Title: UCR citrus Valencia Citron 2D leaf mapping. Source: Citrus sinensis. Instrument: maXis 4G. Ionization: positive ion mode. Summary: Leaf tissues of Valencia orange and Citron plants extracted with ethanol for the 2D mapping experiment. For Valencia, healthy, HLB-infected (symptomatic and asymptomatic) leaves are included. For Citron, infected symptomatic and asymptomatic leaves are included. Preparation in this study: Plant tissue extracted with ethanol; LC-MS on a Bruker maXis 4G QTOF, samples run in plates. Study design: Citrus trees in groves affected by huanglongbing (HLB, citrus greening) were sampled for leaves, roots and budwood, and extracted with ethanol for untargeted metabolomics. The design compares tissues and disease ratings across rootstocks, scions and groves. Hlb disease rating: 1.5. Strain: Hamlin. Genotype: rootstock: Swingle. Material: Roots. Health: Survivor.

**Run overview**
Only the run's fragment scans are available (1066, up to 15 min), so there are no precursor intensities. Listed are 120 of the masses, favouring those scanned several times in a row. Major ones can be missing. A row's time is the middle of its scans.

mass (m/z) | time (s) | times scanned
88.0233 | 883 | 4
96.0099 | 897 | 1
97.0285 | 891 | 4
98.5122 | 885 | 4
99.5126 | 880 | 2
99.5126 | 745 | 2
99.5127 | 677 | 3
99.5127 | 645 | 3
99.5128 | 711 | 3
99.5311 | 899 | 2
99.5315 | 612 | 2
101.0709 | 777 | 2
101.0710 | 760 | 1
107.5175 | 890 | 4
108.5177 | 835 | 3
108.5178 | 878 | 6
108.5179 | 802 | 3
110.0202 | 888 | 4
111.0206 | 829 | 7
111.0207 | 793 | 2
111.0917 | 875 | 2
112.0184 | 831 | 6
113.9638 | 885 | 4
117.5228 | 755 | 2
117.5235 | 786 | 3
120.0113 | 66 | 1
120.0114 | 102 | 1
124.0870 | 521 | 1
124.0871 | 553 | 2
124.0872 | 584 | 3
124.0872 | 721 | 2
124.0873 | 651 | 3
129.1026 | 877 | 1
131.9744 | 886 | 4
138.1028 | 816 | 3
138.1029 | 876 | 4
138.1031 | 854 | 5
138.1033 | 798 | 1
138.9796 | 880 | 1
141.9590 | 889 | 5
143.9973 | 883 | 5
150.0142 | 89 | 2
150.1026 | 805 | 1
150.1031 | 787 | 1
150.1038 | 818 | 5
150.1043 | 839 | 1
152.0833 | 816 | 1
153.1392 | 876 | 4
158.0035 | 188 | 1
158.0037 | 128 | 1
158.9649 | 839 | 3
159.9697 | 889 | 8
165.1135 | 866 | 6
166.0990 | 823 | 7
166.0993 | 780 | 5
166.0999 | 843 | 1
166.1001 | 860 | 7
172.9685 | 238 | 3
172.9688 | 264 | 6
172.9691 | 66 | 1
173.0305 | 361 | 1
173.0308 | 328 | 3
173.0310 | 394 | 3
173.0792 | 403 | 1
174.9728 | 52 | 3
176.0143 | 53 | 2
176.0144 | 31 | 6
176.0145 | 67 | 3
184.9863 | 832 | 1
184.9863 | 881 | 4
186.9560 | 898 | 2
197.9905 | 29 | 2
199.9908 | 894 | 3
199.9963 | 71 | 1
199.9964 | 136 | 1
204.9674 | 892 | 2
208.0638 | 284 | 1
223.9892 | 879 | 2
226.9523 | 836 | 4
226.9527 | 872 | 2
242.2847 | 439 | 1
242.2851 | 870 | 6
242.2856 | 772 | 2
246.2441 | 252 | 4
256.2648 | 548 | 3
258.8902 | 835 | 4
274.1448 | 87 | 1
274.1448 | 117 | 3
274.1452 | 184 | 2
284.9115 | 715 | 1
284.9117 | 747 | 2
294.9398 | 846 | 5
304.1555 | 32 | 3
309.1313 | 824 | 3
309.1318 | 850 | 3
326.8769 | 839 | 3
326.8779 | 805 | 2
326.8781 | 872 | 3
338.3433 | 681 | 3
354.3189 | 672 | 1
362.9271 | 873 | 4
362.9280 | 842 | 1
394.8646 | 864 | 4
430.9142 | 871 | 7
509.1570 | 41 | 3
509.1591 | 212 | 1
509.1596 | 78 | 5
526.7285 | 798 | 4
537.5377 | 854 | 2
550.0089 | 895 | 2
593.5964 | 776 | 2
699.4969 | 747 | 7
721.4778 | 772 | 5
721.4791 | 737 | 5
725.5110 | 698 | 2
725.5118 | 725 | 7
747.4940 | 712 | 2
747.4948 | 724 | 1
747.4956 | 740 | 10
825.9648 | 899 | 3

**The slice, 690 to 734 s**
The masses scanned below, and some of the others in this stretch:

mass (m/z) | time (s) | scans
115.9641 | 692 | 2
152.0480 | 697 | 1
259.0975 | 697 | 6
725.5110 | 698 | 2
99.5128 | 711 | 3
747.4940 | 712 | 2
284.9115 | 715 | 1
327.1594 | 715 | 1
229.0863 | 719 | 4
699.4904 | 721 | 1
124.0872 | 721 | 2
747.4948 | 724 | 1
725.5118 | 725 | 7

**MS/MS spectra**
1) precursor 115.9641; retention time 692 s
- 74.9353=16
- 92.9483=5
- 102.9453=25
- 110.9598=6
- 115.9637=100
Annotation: Likely inorganic or metal-containing ion. This scan alone may not settle the call. (p = 0.76)

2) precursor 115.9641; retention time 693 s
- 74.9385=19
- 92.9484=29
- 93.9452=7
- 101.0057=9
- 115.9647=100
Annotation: Likely inorganic or metal-containing ion. This scan alone may not settle the call. (p = 0.78)

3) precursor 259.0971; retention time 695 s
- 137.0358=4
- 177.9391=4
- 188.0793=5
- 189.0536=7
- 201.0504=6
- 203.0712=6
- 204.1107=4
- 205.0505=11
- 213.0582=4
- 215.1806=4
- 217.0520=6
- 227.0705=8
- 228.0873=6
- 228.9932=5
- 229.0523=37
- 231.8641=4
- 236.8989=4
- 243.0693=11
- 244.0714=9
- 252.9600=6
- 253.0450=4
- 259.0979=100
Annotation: Composition C15H15O4+; not identified further.

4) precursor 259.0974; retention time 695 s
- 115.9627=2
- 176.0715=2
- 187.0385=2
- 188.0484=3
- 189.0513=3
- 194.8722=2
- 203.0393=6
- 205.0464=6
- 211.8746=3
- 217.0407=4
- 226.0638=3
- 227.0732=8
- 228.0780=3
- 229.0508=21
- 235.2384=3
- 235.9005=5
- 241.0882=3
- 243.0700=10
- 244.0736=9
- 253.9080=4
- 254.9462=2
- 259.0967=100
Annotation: Ion C15H15O4+, likely [M+H]+ of C15H14O4; structure open.

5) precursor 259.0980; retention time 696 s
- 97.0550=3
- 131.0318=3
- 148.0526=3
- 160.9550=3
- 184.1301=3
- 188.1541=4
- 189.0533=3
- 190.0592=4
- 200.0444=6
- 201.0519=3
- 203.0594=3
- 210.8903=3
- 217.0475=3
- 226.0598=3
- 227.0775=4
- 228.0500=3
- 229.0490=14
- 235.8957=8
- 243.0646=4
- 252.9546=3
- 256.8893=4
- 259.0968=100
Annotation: Composition C15H15O4+; not identified further. This scan alone may not settle the call.

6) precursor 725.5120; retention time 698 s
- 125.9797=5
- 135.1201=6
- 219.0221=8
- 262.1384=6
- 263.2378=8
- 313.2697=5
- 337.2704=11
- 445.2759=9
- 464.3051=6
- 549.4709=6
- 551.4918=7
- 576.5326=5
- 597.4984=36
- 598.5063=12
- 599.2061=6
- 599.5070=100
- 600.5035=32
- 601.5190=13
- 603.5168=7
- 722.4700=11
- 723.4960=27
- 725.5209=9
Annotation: Ion C41H74O8P+, likely [M+H]+ of C41H73O8P; structure open. (p = 0.92).
Peaks:
263.2378 C18H31O+
337.2704 C21H37O3+
597.4984 C36H70O4P+
599.5070 C39H67O4+
601.5190 C39H69O4+
Candidates for C41H73O8P [M+H]+, with the chance of each:
CCCCCC=CCC=CCCCCCCCC(=O)OCC(COP(=O)(O)OCC)OC(=O)CCCCCCCC=CCC=CCCCCC, p=25%
CCCC=CCC=CCCCCCCCC(=O)OCC(COP(=O)(O)OCC)OC(=O)CCCCCCCCCC=CCC=CCCCCC, p=19%
CCCCC=CCC=CCCCCCCCC(=O)OCC(COP(=O)(O)OCC)OC(=O)CCCCCCCC=CCC=CCCCCCC, p=8%
something else, p=48%

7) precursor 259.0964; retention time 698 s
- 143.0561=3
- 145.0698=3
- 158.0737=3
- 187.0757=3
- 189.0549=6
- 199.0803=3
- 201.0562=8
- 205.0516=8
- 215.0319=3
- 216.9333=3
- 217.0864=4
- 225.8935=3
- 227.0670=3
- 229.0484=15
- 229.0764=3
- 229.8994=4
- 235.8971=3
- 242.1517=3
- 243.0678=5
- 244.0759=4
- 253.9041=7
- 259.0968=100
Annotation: Composition C15H15O4+; not identified further.

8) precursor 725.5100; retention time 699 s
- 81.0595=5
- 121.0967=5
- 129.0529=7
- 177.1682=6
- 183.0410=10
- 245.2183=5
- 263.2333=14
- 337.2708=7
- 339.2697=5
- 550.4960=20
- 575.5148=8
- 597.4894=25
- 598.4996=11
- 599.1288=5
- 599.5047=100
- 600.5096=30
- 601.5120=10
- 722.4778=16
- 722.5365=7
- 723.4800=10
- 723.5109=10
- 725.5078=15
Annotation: Ion C41H74O8P+, likely [M+H]+ of C41H73O8P; structure open. (p = 0.81).
Peaks:
183.0410 C5H12O5P+
337.2708 C21H37O3+
339.2697 C24H35O+
599.5047 C39H67O4+
725.5078 C41H74O8P+ precursor
Candidates for C41H73O8P [M+H]+, with the chance of each:
CCCCCC=CCC=CCCCCCCCC(=O)OCC(COP(=O)(O)OCC)OC(=O)CCCCCCCC=CCC=CCCCCC, p=17%
CCC=CCC=CCC=CCCCCCCCCCC(=O)OC(COC(=O)CCCCCCCC=CCCCCCC)COP(=O)(O)OCC, p=12%
CCCC=CCC=CCCCCCCCC(=O)OCC(COP(=O)(O)OCC)OC(=O)CCCCCCCCCC=CCC=CCCCCC, p=5%
CCCCC=CCCCCCCCC(=O)OCC(COP(=O)(O)OCC)OC(=O)CCCCCCCCC=CCC=CCC=CCCCCC, p=5%
CCCCC=CCC=CCCCCCCCC(=O)OCC(COP(=O)(O)OCC)OC(=O)CCCCCCCC=CCC=CCCCCCC, p=5%
something else, p=56%

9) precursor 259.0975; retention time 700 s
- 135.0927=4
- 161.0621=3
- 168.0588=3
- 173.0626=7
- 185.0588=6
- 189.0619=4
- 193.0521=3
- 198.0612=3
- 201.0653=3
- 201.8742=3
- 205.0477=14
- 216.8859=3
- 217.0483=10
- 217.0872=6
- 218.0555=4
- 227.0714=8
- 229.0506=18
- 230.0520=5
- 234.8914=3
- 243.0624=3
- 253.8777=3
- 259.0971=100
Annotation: Tentative composition C15H15O4+. (p = 0.65).
Peaks:
185.0588 C12H9O2+ (C3H6O2 lost)
205.0477 C11H9O4+ (C4H6 lost)
217.0483 C12H9O4+ (C3H6 lost)
217.0872 C13H13O3+ (C2H2O lost)
227.0714 C14H11O3+ (CH4O lost)
229.0506 C13H9O4+ (C2H6 lost)
259.0971 C15H15O4+ precursor

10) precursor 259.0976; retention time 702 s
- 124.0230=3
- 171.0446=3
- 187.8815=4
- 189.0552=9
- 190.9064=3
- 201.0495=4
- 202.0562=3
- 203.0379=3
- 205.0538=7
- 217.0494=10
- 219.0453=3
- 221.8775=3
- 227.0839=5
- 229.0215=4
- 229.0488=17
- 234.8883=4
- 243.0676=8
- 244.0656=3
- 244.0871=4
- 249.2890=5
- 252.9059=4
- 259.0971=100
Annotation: Tentative composition C15H15O4+.

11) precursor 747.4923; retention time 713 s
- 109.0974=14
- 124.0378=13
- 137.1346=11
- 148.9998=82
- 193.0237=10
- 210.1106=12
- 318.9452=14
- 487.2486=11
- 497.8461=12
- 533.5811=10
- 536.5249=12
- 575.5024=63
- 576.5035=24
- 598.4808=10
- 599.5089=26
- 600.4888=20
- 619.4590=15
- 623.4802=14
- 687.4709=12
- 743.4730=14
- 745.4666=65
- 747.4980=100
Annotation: Tentatively CCCCCC=CCC=CCCCCCCCC(=O)OCC(COP(=O)(O)OCC)OC(=O)CCCCCCCC=CCC=CCCCCC or a related isomer (C41H73O8P, [M+Na]+). Another ion of the same compound would help confirm this. (p = 0.55).
Peaks:
193.0237 C4H11NaO5P+
487.2486 C24H40O8P+
687.4709 C39H69NaO6P+ (C2H4O2 lost)
747.4980 C41H73NaO8P+ precursor

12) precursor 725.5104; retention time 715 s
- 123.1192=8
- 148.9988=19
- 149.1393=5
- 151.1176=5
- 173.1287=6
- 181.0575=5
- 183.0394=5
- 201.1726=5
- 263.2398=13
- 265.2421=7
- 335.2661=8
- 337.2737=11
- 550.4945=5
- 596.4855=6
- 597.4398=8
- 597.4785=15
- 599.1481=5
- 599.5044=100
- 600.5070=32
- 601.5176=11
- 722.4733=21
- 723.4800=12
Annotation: Tentatively CCCCCC=CCC=CCCCCCCCC(=O)OCC(COP(=O)(O)OCC)OC(=O)CCCCCCCC=CCC=CCCCCC or a related isomer (C41H73O8P, [M+H]+). (p = 0.55).
Peaks:
148.9988 C4H6O4P+
337.2737 C21H37O3+
599.5044 C39H67O4+
601.5176 C39H69O4+

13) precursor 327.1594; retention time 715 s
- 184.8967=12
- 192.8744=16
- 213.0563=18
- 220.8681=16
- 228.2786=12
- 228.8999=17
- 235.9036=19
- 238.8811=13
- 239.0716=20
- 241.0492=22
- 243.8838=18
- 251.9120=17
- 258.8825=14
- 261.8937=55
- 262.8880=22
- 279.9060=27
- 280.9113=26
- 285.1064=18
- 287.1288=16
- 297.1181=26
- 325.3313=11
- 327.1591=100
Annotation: Tentative composition C20H23O4+. Much of the strong signal is not assigned to this ion.

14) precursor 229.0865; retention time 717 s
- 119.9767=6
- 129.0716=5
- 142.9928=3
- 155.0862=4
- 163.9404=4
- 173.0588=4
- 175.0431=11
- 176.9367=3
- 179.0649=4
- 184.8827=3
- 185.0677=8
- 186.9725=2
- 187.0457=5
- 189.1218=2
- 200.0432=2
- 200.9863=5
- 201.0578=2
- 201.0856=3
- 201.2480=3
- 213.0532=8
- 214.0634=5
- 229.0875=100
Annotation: Composition C14H13O3+; not identified further. This scan alone may not settle the call.

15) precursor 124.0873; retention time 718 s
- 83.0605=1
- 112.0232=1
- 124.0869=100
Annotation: Composition C6H10N3+; not identified further. This scan alone may not settle the call. (p = 0.98).
Peaks:
83.0605 C4H7N2+ (C2H3N lost)
124.0869 C6H10N3+ precursor

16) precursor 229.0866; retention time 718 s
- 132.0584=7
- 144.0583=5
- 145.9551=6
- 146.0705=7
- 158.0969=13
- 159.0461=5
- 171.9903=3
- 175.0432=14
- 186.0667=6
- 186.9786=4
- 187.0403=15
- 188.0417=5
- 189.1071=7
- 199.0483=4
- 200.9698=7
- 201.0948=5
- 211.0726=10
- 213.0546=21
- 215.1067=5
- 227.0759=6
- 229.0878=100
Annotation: Ion C14H13O3+, likely [M+H]+ of C14H12O3; structure open.

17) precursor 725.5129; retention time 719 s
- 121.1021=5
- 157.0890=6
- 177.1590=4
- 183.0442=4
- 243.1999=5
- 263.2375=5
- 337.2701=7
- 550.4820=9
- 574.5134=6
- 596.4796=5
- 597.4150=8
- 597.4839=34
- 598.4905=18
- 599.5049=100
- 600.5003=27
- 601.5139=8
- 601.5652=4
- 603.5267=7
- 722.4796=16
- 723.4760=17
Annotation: Tentative composition C41H74O8P+. (p = 0.61).
Peaks:
121.1021 C9H13+
183.0442 C12H7O2+
263.2375 C18H31O+
599.5049 C39H67O4+
Candidates for C41H73O8P [M+H]+, with the chance of each:
CCC=CCC=CCC=CCCCCCCCCCC(=O)OC(COC(=O)CCCCCCCC=CCCCCCC)COP(=O)(O)OCC, p=17%
CCCCCC=CCC=CCCCCCCCC(=O)OCC(COP(=O)(O)OCC)OC(=O)CCCCCCCC=CCC=CCCCCC, p=10%
CCC=CCC=CCC=CCCCCCC(=O)OC(COC(=O)CCCCCCCCCC=CCCCCCCCC)COP(=O)(O)OCC, p=6%
CCCCC=CCCCCCCCC(=O)OCC(COP(=O)(O)OCC)OC(=O)CCCCCCCCC=CCC=CCC=CCCCCC, p=6%
CCCCC=CCC=CCCCCCCCC(=O)OCC(COP(=O)(O)OCC)OC(=O)CCCCCCCC=CCC=CCCCCCC, p=4%
something else, p=57%

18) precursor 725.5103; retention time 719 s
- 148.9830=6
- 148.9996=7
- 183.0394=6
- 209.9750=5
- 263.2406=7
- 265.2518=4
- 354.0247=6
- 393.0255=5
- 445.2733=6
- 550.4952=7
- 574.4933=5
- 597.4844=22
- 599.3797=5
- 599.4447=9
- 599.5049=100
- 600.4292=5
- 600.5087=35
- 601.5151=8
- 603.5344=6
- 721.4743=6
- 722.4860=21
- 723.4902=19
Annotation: Ion C41H74O8P+, likely [M+H]+ of C41H73O8P; structure open. (p = 0.90). Class: Glycerophospholipids.
Peaks:
148.9996 C4H6O4P+
265.2518 C18H33O+
445.2733 C23H42O6P+
599.4447 C34H64O6P+
599.5049 C39H67O4+
603.5344 C39H71O4+

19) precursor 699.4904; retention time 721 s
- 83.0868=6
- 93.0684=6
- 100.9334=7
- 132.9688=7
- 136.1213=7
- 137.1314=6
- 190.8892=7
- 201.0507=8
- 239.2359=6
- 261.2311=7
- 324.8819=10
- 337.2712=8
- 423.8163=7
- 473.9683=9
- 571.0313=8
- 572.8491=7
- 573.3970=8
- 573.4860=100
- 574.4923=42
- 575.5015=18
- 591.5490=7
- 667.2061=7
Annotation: Tentatively CCC=CCC=CCC=CCCCCCCCC(=O)OC(COC(=O)CCCCCCCCCCCCCCC)COP(=O)(O)OCC or a related isomer (C39H71O8P, [M+H]+). This scan alone may not settle the call. (p = 0.67).
Peaks:
83.0868 C6H11+
93.0684 C7H9+
132.9688 C3H2O4P+
137.1314 C10H17+
201.0507 C5H14O6P+
239.2359 C16H31O+
337.2712 C21H37O3+
573.4860 C37H65O4+
575.5015 C37H67O4+
Candidates for C39H71O8P [M+H]+, with the chance of each:
CCC=CCC=CCC=CCCCCCCCC(=O)OC(COC(=O)CCCCCCCCCCCCCCC)COP(=O)(O)OCC, p=22%
CCCCC=CCC=CCCCCCCCC(=O)OC(COC(=O)CCCCCCCC=CCCCCCCC)COP(=O)(O)OCC, p=10%
CCCC=CCC=CCCCCCCCC(=O)OC(COC(=O)CCCCCCCC=CCCCCCCCC)COP(=O)(O)OCC, p=3%
CCC=CCC=CCC=CCCCCCCCCCC(=O)OC(COC(=O)CCCCCCCCCCCCC)COP(=O)(O)OCC, p=3%
something else, p=62%

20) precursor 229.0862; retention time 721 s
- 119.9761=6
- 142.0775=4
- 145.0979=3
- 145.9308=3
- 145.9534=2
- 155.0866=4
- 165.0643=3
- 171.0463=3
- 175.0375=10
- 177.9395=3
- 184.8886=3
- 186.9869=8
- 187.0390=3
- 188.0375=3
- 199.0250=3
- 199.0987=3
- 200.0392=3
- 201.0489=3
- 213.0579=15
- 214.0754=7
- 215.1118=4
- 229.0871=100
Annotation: Tentative composition C14H13O3+.

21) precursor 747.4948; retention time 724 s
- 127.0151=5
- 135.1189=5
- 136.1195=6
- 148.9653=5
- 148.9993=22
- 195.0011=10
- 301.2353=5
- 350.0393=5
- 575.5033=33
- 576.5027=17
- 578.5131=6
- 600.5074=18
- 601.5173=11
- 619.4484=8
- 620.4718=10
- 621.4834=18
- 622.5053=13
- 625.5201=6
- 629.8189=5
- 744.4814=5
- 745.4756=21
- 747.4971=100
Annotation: Comes out with scan 12, and the two masses fit one molecule, C41H73O8P, as [M+H]+ there and [M+Na]+ here. The ion is then C41H73NaO8P+.
Peaks:
195.0011 C3H9NaO6P+
301.2353 C17H33O4+
625.5201 C39H70NaO4+
747.4971 C41H73NaO8P+ precursor
Candidates for C41H73O8P [M+Na]+, with the chance of each:
CCCCCC=CCC=CCC=CCC=CCCCC(=O)OC(COC(=O)CCCCCCCCCCCCCCC)COP(=O)(O)OCC, p=24%
CCC=CCC=CCC=CCC=CCCC(=O)OC(COC(=O)CCCCCCCCCCCCCCCCCCC)COP(=O)(O)OCC, p=4%
something else, p=72%

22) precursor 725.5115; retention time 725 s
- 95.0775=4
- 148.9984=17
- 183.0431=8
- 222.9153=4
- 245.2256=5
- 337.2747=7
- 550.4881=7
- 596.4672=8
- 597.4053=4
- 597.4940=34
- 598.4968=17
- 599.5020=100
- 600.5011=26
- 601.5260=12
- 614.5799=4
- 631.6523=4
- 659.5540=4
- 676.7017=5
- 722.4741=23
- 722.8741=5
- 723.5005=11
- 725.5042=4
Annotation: Ion C41H74O8P+, likely [M+H]+ of C41H73O8P; structure open. (p = 0.74).
Peaks:
148.9984 C4H6O4P+
245.2256 C18H29+
337.2747 C21H37O3+
599.5020 C39H67O4+
Candidates for C41H73O8P [M+H]+, with the chance of each:
CCCCCC=CCC=CCCCCCCCC(=O)OCC(COP(=O)(O)OCC)OC(=O)CCCCCCCC=CCC=CCCCCC, p=13%
CCC=CCC=CCC=CCCCCCCCCCC(=O)OC(COC(=O)CCCCCCCC=CCCCCCC)COP(=O)(O)OCC, p=12%
CCCC=CCC=CCCCCCCCC(=O)OCC(COP(=O)(O)OCC)OC(=O)CCCCCCCCCC=CCC=CCCCCC, p=6%
CCCCC=CCC=CCCCCCCCC(=O)OCC(COP(=O)(O)OCC)OC(=O)CCCCCCCC=CCC=CCCCCCC, p=5%
CCCCC=CCCCCCCCC(=O)OCC(COP(=O)(O)OCC)OC(=O)CCCCCCCCC=CCC=CCC=CCCCCC, p=5%
something else, p=59%

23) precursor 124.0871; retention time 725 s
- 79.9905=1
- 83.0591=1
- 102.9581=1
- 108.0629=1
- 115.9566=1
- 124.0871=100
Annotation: Composition C6H10N3+; not identified further. This scan alone may not settle the call.

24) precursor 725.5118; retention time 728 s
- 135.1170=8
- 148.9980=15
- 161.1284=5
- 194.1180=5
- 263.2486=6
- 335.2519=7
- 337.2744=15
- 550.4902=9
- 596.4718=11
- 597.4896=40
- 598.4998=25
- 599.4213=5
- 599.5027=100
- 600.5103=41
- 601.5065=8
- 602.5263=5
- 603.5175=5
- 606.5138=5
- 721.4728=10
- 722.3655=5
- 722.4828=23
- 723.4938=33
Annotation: Ion C41H74O8P+, likely [M+H]+ of C41H73O8P; structure open. (p = 0.74). Class: Glycerophospholipids.
Peaks:
135.1170 C10H15+
337.2744 C21H37O3+
599.5027 C39H67O4+
Candidates for C41H73O8P [M+H]+, with the chance of each:
CCCCCC=CCC=CCCCCCCCC(=O)OCC(COP(=O)(O)OCC)OC(=O)CCCCCCCC=CCC=CCCCCC, p=13%
CCC=CCC=CCC=CCCCCCCCCCC(=O)OC(COC(=O)CCCCCCCC=CCCCCCC)COP(=O)(O)OCC, p=13%
CCCCC=CCCCCCCCC(=O)OCC(COP(=O)(O)OCC)OC(=O)CCCCCCCCC=CCC=CCC=CCCCCC, p=6%
CCC=CCC=CCC=CCCCCCCCC(=O)OC(COC(=O)CCCCCCCC=CCCCCCCCC)COP(=O)(O)OCC, p=6%
CCCC=CCC=CCCCCCCCC(=O)OCC(COP(=O)(O)OCC)OC(=O)CCCCCCCCCC=CCC=CCCCCC, p=5%
something else, p=57%

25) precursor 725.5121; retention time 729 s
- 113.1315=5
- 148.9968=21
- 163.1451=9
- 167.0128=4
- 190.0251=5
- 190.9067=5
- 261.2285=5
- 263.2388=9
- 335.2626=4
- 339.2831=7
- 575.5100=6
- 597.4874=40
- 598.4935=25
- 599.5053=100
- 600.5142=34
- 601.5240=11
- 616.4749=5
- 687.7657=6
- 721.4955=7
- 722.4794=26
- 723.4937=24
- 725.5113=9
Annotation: Ion C41H74O8P+, likely [M+H]+ of C41H73O8P; structure open. (p = 0.81).
Peaks:
113.1315 C8H17+
263.2388 C18H31O+
599.5053 C39H67O4+
601.5240 C39H69O4+
725.5113 C41H74O8P+ precursor

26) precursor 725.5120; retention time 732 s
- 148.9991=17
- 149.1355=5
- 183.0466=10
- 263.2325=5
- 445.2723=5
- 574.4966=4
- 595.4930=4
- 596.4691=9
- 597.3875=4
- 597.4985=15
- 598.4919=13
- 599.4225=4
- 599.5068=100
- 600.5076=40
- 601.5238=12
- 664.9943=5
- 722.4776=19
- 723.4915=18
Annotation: Ion C41H74O8P+, likely [M+H]+ of C41H73O8P; structure open. (p = 0.74). Class: Glycerophospholipids.
Peaks:
148.9991 C4H6O4P+
445.2723 C23H42O6P+
597.3875 C33H58O7P+
597.4985 C36H70O4P+
599.5068 C39H67O4+
601.5238 C39H69O4+
Candidates for C41H73O8P [M+H]+, with the chance of each:
CCC=CCC=CCC=CCCCCCCCCCC(=O)OC(COC(=O)CCCCCCCC=CCCCCCC)COP(=O)(O)OCC, p=13%
CCCCCC=CCC=CCCCCCCCC(=O)OCC(COP(=O)(O)OCC)OC(=O)CCCCCCCC=CCC=CCCCCC, p=11%
CCC=CCC=CCC=CCCCCCC(=O)OC(COC(=O)CCCCCCCCCC=CCCCCCCCC)COP(=O)(O)OCC, p=5%
CCCC=CCC=CCCCCCCCC(=O)OCC(COP(=O)(O)OCC)OC(=O)CCCCCCCCCC=CCC=CCCCCC, p=5%
CCCCC=CCC=CCCCCCCCC(=O)OCC(COP(=O)(O)OCC)OC(=O)CCCCCCCC=CCC=CCCCCCC, p=5%
something else, p=61%

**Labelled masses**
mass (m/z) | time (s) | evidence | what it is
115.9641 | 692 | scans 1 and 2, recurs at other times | probably an inorganic or metal-containing ion (perhaps background, or a peak's tail)
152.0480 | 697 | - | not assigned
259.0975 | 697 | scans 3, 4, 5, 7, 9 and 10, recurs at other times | probably C15H14O4 [M+H]+ (perhaps background, or a peak's tail)
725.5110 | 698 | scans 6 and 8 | probably C41H73O8P [M+H]+
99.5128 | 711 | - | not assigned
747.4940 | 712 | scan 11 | tentatively CCCCCC=CCC=CCCCCCCCC(=O)OCC(COP(=O)(O)OCC)OC(=O)CCCCCCCC=CCC=CCCCCC or an isomer, C41H73O8P [M+Na]+
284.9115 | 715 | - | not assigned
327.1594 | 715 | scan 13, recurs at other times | tentatively C20H23O4+ (the spectrum may be mixed) (perhaps background, or a peak's tail)
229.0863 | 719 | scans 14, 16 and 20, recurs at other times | probably C14H12O3 [M+H]+ (perhaps background, or a peak's tail)
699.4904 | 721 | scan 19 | tentatively CCC=CCC=CCC=CCCCCCCCC(=O)OC(COC(=O)CCCCCCCCCCCCCCC)COP(=O)(O)OCC or an isomer, C39H71O8P [M+H]+
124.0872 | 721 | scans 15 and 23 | probably C6H10N3+
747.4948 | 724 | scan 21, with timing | probably [M+Na]+ of the molecule that gives 725.5118 (C41H73O8P)
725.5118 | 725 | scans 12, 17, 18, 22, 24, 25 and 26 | tentatively CCCCCC=CCC=CCCCCCCCC(=O)OCC(COP(=O)(O)OCC)OC(=O)CCCCCCCC=CCC=CCCCCC or an isomer, C41H73O8P [M+H]+

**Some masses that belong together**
- At 725 s, 2 masses probably come from one molecule, tentatively CCCCCC=CCC=CCCCCCCCC(=O)OCC(COP(=O)(O)OCC)OC(=O)CCCCCCCC=CCC=CCCCCC or an isomer (C41H73O8P): 725.5118 [M+H]+ and 747.4948 [M+Na]+.